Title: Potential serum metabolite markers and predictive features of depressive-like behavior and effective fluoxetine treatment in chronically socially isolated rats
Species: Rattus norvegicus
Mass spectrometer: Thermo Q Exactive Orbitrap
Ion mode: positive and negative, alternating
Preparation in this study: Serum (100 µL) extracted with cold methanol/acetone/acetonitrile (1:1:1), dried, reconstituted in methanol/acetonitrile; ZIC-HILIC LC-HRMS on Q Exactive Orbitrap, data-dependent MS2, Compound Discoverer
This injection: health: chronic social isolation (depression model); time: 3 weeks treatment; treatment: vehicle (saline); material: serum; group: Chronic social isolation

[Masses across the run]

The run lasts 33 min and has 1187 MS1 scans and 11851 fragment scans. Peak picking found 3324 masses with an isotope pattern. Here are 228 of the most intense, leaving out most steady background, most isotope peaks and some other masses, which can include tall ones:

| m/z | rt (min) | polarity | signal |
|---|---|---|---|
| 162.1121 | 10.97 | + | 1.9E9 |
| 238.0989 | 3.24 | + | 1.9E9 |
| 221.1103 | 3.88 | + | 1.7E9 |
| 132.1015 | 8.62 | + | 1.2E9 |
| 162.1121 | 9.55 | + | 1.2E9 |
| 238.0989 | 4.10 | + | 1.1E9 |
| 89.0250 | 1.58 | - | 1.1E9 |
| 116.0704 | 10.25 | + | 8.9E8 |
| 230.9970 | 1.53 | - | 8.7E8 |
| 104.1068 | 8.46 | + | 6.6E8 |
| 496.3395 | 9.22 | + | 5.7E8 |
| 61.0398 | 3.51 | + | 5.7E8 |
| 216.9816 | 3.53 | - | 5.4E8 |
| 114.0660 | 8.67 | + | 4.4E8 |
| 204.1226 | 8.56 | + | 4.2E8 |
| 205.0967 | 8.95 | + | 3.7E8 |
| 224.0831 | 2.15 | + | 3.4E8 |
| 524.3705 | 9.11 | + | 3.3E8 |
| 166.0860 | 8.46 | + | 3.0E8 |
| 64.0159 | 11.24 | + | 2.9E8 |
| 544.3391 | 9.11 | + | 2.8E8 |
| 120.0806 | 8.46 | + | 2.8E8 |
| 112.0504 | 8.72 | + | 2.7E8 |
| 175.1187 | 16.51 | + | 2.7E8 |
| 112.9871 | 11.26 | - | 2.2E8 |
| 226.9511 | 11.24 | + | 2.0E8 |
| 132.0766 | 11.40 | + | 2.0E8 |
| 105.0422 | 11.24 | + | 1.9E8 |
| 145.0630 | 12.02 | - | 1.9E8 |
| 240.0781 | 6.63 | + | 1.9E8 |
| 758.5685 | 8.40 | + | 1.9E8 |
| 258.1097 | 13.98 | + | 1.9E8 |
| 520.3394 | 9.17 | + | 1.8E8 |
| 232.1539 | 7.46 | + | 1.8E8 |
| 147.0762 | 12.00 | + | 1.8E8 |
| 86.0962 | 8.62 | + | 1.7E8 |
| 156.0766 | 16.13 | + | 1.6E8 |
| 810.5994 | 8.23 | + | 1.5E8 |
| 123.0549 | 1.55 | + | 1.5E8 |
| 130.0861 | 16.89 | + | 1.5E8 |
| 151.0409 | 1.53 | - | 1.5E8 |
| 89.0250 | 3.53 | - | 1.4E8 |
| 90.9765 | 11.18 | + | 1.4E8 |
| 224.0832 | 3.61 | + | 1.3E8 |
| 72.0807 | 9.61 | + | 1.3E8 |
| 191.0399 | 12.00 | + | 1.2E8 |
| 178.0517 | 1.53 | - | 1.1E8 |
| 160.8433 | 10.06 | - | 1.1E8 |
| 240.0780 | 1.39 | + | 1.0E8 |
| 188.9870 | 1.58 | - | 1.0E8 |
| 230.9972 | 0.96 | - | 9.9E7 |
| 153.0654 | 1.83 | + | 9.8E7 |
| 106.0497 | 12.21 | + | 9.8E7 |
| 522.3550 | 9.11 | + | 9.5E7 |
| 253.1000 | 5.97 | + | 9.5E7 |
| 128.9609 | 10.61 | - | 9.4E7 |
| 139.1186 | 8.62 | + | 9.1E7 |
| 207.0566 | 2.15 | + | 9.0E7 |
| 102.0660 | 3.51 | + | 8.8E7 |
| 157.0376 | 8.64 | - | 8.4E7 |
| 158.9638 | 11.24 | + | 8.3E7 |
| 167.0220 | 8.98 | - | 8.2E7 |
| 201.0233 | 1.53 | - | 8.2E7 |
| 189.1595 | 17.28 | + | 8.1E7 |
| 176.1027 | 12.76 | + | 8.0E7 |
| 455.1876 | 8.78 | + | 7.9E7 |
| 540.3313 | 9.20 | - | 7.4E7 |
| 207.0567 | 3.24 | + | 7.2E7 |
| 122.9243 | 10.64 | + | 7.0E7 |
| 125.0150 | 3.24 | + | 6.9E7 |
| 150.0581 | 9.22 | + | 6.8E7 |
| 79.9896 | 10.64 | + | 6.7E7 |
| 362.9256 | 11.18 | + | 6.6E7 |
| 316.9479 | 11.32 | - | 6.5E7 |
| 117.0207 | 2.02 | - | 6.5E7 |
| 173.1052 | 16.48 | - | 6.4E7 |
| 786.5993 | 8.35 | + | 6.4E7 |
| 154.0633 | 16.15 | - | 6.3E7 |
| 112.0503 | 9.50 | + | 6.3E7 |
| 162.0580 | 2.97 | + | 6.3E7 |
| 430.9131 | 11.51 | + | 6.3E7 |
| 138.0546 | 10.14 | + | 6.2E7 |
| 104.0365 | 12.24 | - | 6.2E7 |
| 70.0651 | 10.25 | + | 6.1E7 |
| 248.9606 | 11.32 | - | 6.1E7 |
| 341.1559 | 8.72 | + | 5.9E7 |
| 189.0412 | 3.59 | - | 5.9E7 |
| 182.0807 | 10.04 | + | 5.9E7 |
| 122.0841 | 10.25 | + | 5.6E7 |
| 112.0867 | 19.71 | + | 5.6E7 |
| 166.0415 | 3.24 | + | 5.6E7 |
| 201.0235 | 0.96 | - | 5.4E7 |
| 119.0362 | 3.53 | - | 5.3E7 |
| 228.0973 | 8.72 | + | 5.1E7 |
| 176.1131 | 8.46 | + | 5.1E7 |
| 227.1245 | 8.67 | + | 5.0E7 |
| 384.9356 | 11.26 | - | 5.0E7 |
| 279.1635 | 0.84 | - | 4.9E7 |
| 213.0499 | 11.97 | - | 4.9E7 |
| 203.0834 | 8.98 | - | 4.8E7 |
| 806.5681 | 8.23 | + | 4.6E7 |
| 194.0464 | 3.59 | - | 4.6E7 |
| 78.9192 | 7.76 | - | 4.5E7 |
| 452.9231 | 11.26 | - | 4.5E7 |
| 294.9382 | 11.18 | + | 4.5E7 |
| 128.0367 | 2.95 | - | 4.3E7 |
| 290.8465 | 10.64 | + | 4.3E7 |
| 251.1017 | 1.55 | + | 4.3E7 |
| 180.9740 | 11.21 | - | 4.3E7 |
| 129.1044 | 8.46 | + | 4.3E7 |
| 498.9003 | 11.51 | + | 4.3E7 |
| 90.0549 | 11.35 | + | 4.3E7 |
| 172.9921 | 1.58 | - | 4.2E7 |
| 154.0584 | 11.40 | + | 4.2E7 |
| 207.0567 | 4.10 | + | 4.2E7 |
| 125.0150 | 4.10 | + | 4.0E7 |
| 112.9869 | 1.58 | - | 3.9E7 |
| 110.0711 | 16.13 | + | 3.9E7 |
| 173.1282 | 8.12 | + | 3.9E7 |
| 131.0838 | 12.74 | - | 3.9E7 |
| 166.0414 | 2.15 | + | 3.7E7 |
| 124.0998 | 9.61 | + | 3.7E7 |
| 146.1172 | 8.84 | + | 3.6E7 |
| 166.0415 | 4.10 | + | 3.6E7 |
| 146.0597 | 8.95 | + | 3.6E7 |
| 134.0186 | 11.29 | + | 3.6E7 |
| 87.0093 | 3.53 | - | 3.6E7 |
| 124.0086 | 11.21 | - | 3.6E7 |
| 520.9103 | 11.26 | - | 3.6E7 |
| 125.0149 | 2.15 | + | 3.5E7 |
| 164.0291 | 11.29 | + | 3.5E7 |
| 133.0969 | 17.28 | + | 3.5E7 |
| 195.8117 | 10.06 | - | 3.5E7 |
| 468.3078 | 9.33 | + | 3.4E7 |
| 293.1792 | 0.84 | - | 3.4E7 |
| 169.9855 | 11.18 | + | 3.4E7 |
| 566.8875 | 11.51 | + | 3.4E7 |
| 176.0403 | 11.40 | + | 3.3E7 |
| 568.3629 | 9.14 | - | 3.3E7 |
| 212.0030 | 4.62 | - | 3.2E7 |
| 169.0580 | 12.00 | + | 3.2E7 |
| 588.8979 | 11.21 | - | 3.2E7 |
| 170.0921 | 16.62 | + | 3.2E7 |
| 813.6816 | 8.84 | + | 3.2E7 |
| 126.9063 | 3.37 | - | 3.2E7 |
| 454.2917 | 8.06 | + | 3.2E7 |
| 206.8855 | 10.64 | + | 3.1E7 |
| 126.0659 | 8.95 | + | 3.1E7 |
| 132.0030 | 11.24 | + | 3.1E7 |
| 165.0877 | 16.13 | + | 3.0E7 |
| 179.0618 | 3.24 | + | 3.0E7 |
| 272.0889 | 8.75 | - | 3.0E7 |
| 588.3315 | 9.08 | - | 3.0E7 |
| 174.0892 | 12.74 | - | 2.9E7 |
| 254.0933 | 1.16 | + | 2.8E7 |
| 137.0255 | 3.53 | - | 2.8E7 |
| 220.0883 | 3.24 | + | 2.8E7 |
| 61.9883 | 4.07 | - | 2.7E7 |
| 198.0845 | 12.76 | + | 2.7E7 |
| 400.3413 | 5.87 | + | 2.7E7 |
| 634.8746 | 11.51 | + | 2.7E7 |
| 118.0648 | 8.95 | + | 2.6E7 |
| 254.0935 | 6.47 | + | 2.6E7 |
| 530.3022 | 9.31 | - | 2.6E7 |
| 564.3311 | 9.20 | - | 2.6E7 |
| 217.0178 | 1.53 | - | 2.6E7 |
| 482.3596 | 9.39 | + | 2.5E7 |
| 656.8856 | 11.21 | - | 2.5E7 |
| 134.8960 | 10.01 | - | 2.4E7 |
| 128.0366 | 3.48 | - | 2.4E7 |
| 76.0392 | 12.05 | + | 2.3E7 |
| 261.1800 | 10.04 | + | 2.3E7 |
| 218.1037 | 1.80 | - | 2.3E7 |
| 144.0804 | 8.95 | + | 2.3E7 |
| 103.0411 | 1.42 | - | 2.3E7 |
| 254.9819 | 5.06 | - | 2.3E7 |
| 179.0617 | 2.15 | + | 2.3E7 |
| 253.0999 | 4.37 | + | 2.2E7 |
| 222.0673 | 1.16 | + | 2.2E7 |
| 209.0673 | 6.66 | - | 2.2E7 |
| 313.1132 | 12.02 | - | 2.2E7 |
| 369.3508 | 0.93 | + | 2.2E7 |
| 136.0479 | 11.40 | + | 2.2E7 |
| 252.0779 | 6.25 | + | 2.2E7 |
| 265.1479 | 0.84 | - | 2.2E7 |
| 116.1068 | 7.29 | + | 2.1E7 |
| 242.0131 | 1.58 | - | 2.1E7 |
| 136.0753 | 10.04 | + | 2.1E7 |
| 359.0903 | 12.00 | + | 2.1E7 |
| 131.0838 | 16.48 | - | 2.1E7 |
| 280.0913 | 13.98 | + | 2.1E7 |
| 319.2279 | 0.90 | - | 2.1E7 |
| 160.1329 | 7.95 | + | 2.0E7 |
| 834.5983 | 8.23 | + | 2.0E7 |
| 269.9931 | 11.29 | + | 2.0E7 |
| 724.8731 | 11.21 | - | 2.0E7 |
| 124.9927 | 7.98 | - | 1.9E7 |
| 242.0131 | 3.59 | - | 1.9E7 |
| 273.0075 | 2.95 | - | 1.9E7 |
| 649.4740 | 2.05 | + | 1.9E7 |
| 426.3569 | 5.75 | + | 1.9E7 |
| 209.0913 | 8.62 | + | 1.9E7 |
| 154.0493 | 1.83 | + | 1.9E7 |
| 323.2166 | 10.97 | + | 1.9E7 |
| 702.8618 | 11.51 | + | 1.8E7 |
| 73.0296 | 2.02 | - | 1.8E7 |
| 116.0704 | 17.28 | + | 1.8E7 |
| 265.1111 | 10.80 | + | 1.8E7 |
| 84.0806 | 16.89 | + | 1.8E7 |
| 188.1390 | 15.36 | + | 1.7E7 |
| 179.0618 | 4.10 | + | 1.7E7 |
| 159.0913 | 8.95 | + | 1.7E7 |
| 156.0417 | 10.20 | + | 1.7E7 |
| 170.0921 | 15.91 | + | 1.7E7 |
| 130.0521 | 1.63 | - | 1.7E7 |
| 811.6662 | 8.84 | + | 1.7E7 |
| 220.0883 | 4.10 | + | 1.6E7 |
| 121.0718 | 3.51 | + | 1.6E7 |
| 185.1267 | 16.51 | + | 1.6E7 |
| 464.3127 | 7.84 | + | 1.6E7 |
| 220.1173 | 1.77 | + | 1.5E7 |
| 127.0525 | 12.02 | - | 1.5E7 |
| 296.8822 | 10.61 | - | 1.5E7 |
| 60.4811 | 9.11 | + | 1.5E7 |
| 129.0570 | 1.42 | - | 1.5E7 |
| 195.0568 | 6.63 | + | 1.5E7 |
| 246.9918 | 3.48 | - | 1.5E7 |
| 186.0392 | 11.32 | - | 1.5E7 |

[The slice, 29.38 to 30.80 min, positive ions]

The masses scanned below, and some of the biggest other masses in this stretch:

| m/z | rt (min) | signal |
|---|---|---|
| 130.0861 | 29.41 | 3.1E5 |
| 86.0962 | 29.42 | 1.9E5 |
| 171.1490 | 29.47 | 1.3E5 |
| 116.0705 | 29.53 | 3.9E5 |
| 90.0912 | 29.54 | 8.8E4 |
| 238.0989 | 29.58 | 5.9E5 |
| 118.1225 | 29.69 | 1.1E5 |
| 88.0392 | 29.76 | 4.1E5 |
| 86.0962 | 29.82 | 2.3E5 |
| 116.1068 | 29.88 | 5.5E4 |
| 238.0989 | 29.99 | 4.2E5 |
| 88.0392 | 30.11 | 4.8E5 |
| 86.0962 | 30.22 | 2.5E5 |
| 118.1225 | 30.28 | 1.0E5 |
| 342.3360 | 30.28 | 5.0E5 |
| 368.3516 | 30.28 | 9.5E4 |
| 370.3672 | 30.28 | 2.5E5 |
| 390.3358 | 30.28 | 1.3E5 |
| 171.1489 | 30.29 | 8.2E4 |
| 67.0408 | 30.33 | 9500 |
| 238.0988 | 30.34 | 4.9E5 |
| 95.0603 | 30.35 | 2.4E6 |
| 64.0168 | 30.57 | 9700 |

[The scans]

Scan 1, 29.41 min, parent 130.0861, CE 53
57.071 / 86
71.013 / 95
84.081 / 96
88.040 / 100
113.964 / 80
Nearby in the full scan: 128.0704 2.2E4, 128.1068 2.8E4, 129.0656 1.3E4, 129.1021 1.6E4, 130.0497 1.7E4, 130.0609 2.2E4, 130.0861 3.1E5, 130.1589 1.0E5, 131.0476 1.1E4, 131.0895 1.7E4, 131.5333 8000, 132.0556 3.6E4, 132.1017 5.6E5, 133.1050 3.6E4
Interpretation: Ion formula C6H12NO2+; adduct and structure open.
Peaks:
57.071 = C4H9+ loss of C2H3NO2
71.013 = C3H3O2+ loss of C3H9N
84.081 = C5H10N+ loss of CH2O2
88.040 = C3H6NO2+ loss of C3H6

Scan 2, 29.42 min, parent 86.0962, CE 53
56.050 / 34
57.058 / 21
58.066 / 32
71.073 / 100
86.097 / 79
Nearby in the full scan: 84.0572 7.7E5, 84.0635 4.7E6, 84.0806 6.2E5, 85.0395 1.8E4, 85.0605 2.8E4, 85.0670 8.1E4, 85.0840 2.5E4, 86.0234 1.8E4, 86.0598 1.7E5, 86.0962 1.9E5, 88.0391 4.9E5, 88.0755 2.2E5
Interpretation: Ion formula C5H12N+; adduct and structure open. Likely class: Organonitrogen compounds.
Peaks:
56.050 = C3H6N+ loss of C2H6
58.066 = C3H8N+ loss of C2H4
86.097 = C5H12N+ (precursor)

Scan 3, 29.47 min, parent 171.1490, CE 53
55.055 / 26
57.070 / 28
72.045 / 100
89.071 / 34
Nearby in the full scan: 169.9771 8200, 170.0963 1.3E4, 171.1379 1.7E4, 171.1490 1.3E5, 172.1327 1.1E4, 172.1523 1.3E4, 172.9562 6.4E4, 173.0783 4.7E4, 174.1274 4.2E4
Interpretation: C9H19N2O+; most likely C9H18N2O as [M+H]+. No structure assigned.
Chance of each structure for C9H18N2O [M+H]+:
3-Cyclohexyl-1,1-dimethylurea, CN(C)C(=O)NC1CCCCC1: 0.10
N,N,4,4,6-pentamethyl-5,6-dihydro-1,3-oxazin-2-amine, CC1CC(C)(C)N=C(N(C)C)O1: 0.09
something else: 0.81
Peaks:
55.055 = C4H7+ loss of C5H12N2O
57.070 = C4H9+ loss of C5H10N2O
72.045 = C3H6NO+ loss of C6H13N
89.071 = C3H9N2O+ loss of C6H10

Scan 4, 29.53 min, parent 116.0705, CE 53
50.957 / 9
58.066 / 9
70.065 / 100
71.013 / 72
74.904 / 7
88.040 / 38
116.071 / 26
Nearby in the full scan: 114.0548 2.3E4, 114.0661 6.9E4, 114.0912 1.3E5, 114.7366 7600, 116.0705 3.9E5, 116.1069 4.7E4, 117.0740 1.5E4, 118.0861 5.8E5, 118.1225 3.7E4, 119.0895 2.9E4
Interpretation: C5H10NO2+; most likely C5H9NO2 as [M+H]+. No structure assigned.
Peaks:
58.066 = C3H8N+ loss of C2H2O2
70.065 = C4H8N+ loss of CH2O2
71.013 = C3H3O2+ loss of C2H7N
88.040 = C3H6NO2+ loss of C2H4
116.071 = C5H10NO2+ (precursor)

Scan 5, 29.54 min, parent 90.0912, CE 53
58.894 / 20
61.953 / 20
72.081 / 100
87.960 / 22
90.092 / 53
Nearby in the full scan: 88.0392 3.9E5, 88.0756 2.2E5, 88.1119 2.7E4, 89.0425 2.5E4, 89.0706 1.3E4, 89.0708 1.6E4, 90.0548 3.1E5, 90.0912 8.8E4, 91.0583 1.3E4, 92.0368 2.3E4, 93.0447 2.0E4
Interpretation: C4H12NO+; most likely C4H11NO as [M+H]+. No structure assigned.
Chance of each structure for C4H11NO [M+H]+:
Dimethylethanolamine, CN(C)CCO: 0.41
2-(ethylamino)ethanol, CCNCCO: 0.13
1-hydroxypropan-2-yl(methanidyl)azanium, [CH2-][NH2+]C(C)CO: 0.08
something else: 0.38
Peaks:
72.081 = C4H10N+ loss of H2O
90.092 = C4H12NO+ (precursor)

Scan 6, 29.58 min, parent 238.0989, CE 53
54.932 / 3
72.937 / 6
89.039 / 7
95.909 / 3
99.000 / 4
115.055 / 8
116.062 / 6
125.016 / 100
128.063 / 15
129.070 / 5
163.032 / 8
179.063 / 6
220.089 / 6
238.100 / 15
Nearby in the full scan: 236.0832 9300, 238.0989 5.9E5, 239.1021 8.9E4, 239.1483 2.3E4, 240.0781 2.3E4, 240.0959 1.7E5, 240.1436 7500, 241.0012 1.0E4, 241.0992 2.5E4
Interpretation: Tentative: Ketamine (C13H16ClNO, [M+H]+), CNC1(c2ccccc2Cl)CCCCC1=O, or a close isomer. Compound class: Benzene and substituted derivatives.
Peaks:
89.039 = C7H5+ loss of C6H12ClNO
99.000 = C5H4Cl+ loss of C8H13NO
115.055 = C9H7+ loss of C4H10ClNO
125.016 = C7H6Cl+ loss of C6H11NO
128.063 = C10H8+•
129.070 = C10H9+ loss of C3H8ClNO
163.032 = C10H8Cl+ loss of C3H9NO
238.100 = C13H17ClNO+ (precursor)

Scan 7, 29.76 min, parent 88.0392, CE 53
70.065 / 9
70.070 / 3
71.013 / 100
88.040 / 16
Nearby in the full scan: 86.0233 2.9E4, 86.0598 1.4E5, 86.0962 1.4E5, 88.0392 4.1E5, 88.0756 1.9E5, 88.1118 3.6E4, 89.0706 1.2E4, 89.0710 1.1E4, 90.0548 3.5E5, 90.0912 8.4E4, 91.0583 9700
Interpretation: Ion formula C3H6NO2+; adduct and structure open.
Peaks:
71.013 = C3H3O2+ loss of NH3
88.040 = C3H6NO2+ (precursor)

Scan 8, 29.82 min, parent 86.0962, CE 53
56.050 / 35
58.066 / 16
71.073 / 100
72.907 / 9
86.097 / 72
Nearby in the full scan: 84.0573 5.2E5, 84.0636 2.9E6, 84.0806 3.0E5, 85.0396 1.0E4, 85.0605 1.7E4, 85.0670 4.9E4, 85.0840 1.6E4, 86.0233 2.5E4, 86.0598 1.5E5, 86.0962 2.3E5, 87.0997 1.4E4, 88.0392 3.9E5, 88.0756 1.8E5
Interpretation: Ion formula C5H12N+; adduct and structure open. Likely class: Organonitrogen compounds.
Peaks:
56.050 = C3H6N+ loss of C2H6
58.066 = C3H8N+ loss of C2H4
86.097 = C5H12N+ (precursor)

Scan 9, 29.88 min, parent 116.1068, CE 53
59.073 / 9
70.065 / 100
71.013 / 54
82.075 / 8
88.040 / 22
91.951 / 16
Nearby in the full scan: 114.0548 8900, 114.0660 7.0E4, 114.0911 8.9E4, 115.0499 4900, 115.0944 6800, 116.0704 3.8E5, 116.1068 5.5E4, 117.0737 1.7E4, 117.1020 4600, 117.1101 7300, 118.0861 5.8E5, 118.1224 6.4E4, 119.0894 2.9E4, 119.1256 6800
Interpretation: Ion formula C6H14NO+; adduct and structure open.
Peaks:
70.065 = C4H8N+ loss of C2H6O

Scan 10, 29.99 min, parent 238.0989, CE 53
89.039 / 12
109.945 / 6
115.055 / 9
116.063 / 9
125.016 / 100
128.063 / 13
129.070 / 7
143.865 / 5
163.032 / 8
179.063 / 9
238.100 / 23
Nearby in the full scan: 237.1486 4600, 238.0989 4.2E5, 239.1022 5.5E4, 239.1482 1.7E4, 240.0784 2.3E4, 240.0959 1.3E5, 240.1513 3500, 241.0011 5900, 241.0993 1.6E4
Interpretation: Ion formula C13H17ClNO+; adduct and structure open. Likely class: Benzene and substituted derivatives.
Peaks:
89.039 = C7H5+ loss of C6H12ClNO
115.055 = C9H7+ loss of C4H10ClNO
125.016 = C7H6Cl+ loss of C6H11NO
128.063 = C10H8+•
129.070 = C10H9+ loss of C3H8ClNO
163.032 = C10H8Cl+ loss of C3H9NO
179.063 = C11H12Cl+ loss of C2H5NO
238.100 = C13H17ClNO+ (precursor)

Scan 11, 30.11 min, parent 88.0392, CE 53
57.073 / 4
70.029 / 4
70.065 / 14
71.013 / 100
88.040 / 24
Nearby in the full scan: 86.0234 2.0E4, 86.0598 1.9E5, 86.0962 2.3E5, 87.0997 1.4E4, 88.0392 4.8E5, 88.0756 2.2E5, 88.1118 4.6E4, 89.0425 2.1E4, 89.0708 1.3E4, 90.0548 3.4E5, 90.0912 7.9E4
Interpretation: Ion formula C3H6NO2+; adduct and structure open.
Peaks:
70.029 = C3H4NO+ loss of H2O
71.013 = C3H3O2+ loss of NH3
88.040 = C3H6NO2+ (precursor)

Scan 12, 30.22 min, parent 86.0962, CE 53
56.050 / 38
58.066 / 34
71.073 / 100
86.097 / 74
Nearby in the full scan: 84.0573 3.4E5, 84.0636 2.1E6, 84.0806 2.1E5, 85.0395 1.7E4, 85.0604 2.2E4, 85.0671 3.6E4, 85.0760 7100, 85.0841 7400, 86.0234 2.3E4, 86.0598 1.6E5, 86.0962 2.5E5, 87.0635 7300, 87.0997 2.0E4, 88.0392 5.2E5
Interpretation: Ion formula C5H12N+; adduct and structure open. Likely class: Organonitrogen compounds.
Peaks:
56.050 = C3H6N+ loss of C2H6
58.066 = C3H8N+ loss of C2H4
86.097 = C5H12N+ (precursor)

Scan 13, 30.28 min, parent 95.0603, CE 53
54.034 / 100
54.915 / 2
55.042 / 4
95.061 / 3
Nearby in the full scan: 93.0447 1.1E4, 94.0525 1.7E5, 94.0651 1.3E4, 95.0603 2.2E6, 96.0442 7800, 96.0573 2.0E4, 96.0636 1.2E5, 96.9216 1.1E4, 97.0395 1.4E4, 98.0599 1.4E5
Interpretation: Ion formula C5H7N2+; adduct and structure open.
Peaks:
54.034 = C3H4N+ loss of C2H3N
95.061 = C5H7N2+ (precursor)

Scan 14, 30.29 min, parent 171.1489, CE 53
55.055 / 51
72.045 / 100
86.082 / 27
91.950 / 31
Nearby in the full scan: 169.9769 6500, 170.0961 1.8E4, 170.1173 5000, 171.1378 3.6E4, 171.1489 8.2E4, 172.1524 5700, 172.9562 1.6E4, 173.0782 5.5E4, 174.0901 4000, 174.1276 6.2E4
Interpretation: Ion formula C9H19N2O+; adduct and structure open.
Peaks:
55.055 = C4H7+ loss of C5H12N2O
72.045 = C3H6NO+ loss of C6H13N

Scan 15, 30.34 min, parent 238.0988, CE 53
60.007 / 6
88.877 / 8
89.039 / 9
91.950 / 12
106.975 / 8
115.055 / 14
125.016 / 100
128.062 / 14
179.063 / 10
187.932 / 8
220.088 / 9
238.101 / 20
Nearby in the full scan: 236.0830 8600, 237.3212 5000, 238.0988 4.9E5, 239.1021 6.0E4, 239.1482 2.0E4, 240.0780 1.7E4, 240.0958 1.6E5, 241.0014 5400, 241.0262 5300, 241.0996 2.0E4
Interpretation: Ion formula C13H17ClNO+; adduct and structure open. Likely class: Benzene and substituted derivatives.
Peaks:
89.039 = C7H5+ loss of C6H12ClNO
115.055 = C9H7+ loss of C4H10ClNO
125.016 = C7H6Cl+ loss of C6H11NO
128.062 = C10H8+•
179.063 = C11H12Cl+ loss of C2H5NO
238.101 = C13H17ClNO+ (precursor)

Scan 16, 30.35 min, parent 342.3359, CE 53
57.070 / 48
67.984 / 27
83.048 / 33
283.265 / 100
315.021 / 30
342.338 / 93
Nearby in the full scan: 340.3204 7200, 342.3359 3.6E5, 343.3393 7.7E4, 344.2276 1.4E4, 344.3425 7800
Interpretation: Ion formula C21H44NO2+; adduct and structure open.
Chance of each structure for C21H44NO2 [M]+:
hexadecanoylcholine, CCCCCCCCCCCCCCCC(=O)OCC[N+](C)(C)C: 0.27
something else: 0.73
Peaks:
57.070 = C4H9+
283.265 = C18H35O2+ loss of C3H9N
342.338 = C21H44NO2+ (precursor)

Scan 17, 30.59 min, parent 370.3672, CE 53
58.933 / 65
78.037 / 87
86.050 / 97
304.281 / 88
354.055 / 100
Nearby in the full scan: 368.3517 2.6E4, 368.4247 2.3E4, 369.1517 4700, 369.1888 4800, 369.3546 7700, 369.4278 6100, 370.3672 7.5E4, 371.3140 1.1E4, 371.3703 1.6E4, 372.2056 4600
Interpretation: Ion formula probably C23H48NO2+. A better scan would help confirm this. Much of the strong signal is not assigned to this ion.

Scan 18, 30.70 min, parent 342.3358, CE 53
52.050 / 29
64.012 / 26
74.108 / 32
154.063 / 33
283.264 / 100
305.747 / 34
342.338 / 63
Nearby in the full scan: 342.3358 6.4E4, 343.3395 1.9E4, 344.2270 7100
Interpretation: Ion formula probably C21H44NO2+.

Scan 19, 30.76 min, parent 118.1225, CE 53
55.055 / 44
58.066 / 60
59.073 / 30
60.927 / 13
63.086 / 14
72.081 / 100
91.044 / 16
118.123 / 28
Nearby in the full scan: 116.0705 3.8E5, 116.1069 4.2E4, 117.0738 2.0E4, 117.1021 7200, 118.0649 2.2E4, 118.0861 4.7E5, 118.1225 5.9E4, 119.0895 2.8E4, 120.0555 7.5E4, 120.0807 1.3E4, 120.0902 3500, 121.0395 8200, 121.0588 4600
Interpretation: Ion formula C6H16NO+; adduct and structure open. Likely class: Organonitrogen compounds.
Chance of each structure for C6H16NO [M]+:
2-methylcholine, CC(O)C[N+](C)(C)C: 0.10
something else: 0.90
Peaks:
55.055 = C4H7+
58.066 = C3H8N+ loss of C3H8O
72.081 = C4H10N+ loss of C2H6O
118.123 = C6H16NO+ (precursor)

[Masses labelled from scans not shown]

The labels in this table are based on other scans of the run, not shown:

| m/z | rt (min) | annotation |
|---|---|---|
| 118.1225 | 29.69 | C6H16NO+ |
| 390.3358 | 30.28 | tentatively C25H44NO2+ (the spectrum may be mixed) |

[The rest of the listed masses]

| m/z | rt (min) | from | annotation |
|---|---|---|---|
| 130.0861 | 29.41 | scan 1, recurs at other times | C6H12NO2+ (perhaps background, or a peak's tail) |
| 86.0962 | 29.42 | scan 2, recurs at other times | C5H12N+ (perhaps background, or a peak's tail) |
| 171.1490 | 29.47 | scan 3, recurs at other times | probably C9H18N2O [M+H]+ (perhaps background, or a peak's tail) |
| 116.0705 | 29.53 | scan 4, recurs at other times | probably C5H9NO2 [M+H]+ (perhaps background, or a peak's tail) |
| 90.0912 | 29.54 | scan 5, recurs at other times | probably C4H11NO [M+H]+ (perhaps background, or a peak's tail) |
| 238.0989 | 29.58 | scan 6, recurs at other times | tentatively Ketamine or an isomer, C13H16ClNO [M+H]+ (perhaps background, or a peak's tail) |
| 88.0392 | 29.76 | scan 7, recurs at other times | C3H6NO2+ (perhaps background, or a peak's tail) |
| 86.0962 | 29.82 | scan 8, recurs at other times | C5H12N+ (perhaps background, or a peak's tail) |
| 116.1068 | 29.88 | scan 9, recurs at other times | C6H14NO+ (perhaps background, or a peak's tail) |
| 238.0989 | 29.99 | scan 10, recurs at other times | C13H17ClNO+ (perhaps background, or a peak's tail) |
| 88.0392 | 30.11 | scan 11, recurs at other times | C3H6NO2+ (perhaps background, or a peak's tail) |
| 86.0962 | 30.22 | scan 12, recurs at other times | C5H12N+ (perhaps background, or a peak's tail) |
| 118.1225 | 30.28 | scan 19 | C6H16NO+ |
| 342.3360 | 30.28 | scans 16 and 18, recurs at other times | C21H44NO2+ (perhaps background, or a peak's tail) |
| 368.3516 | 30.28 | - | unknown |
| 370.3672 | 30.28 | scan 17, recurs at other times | tentatively C23H48NO2+ (the spectrum may be mixed) (perhaps background, or a peak's tail) |
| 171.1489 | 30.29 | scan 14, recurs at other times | C9H19N2O+ (perhaps background, or a peak's tail) |
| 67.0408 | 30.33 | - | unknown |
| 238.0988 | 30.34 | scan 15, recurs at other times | C13H17ClNO+ (perhaps background, or a peak's tail) |
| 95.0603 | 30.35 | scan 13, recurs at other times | C5H7N2+ (perhaps background, or a peak's tail) |
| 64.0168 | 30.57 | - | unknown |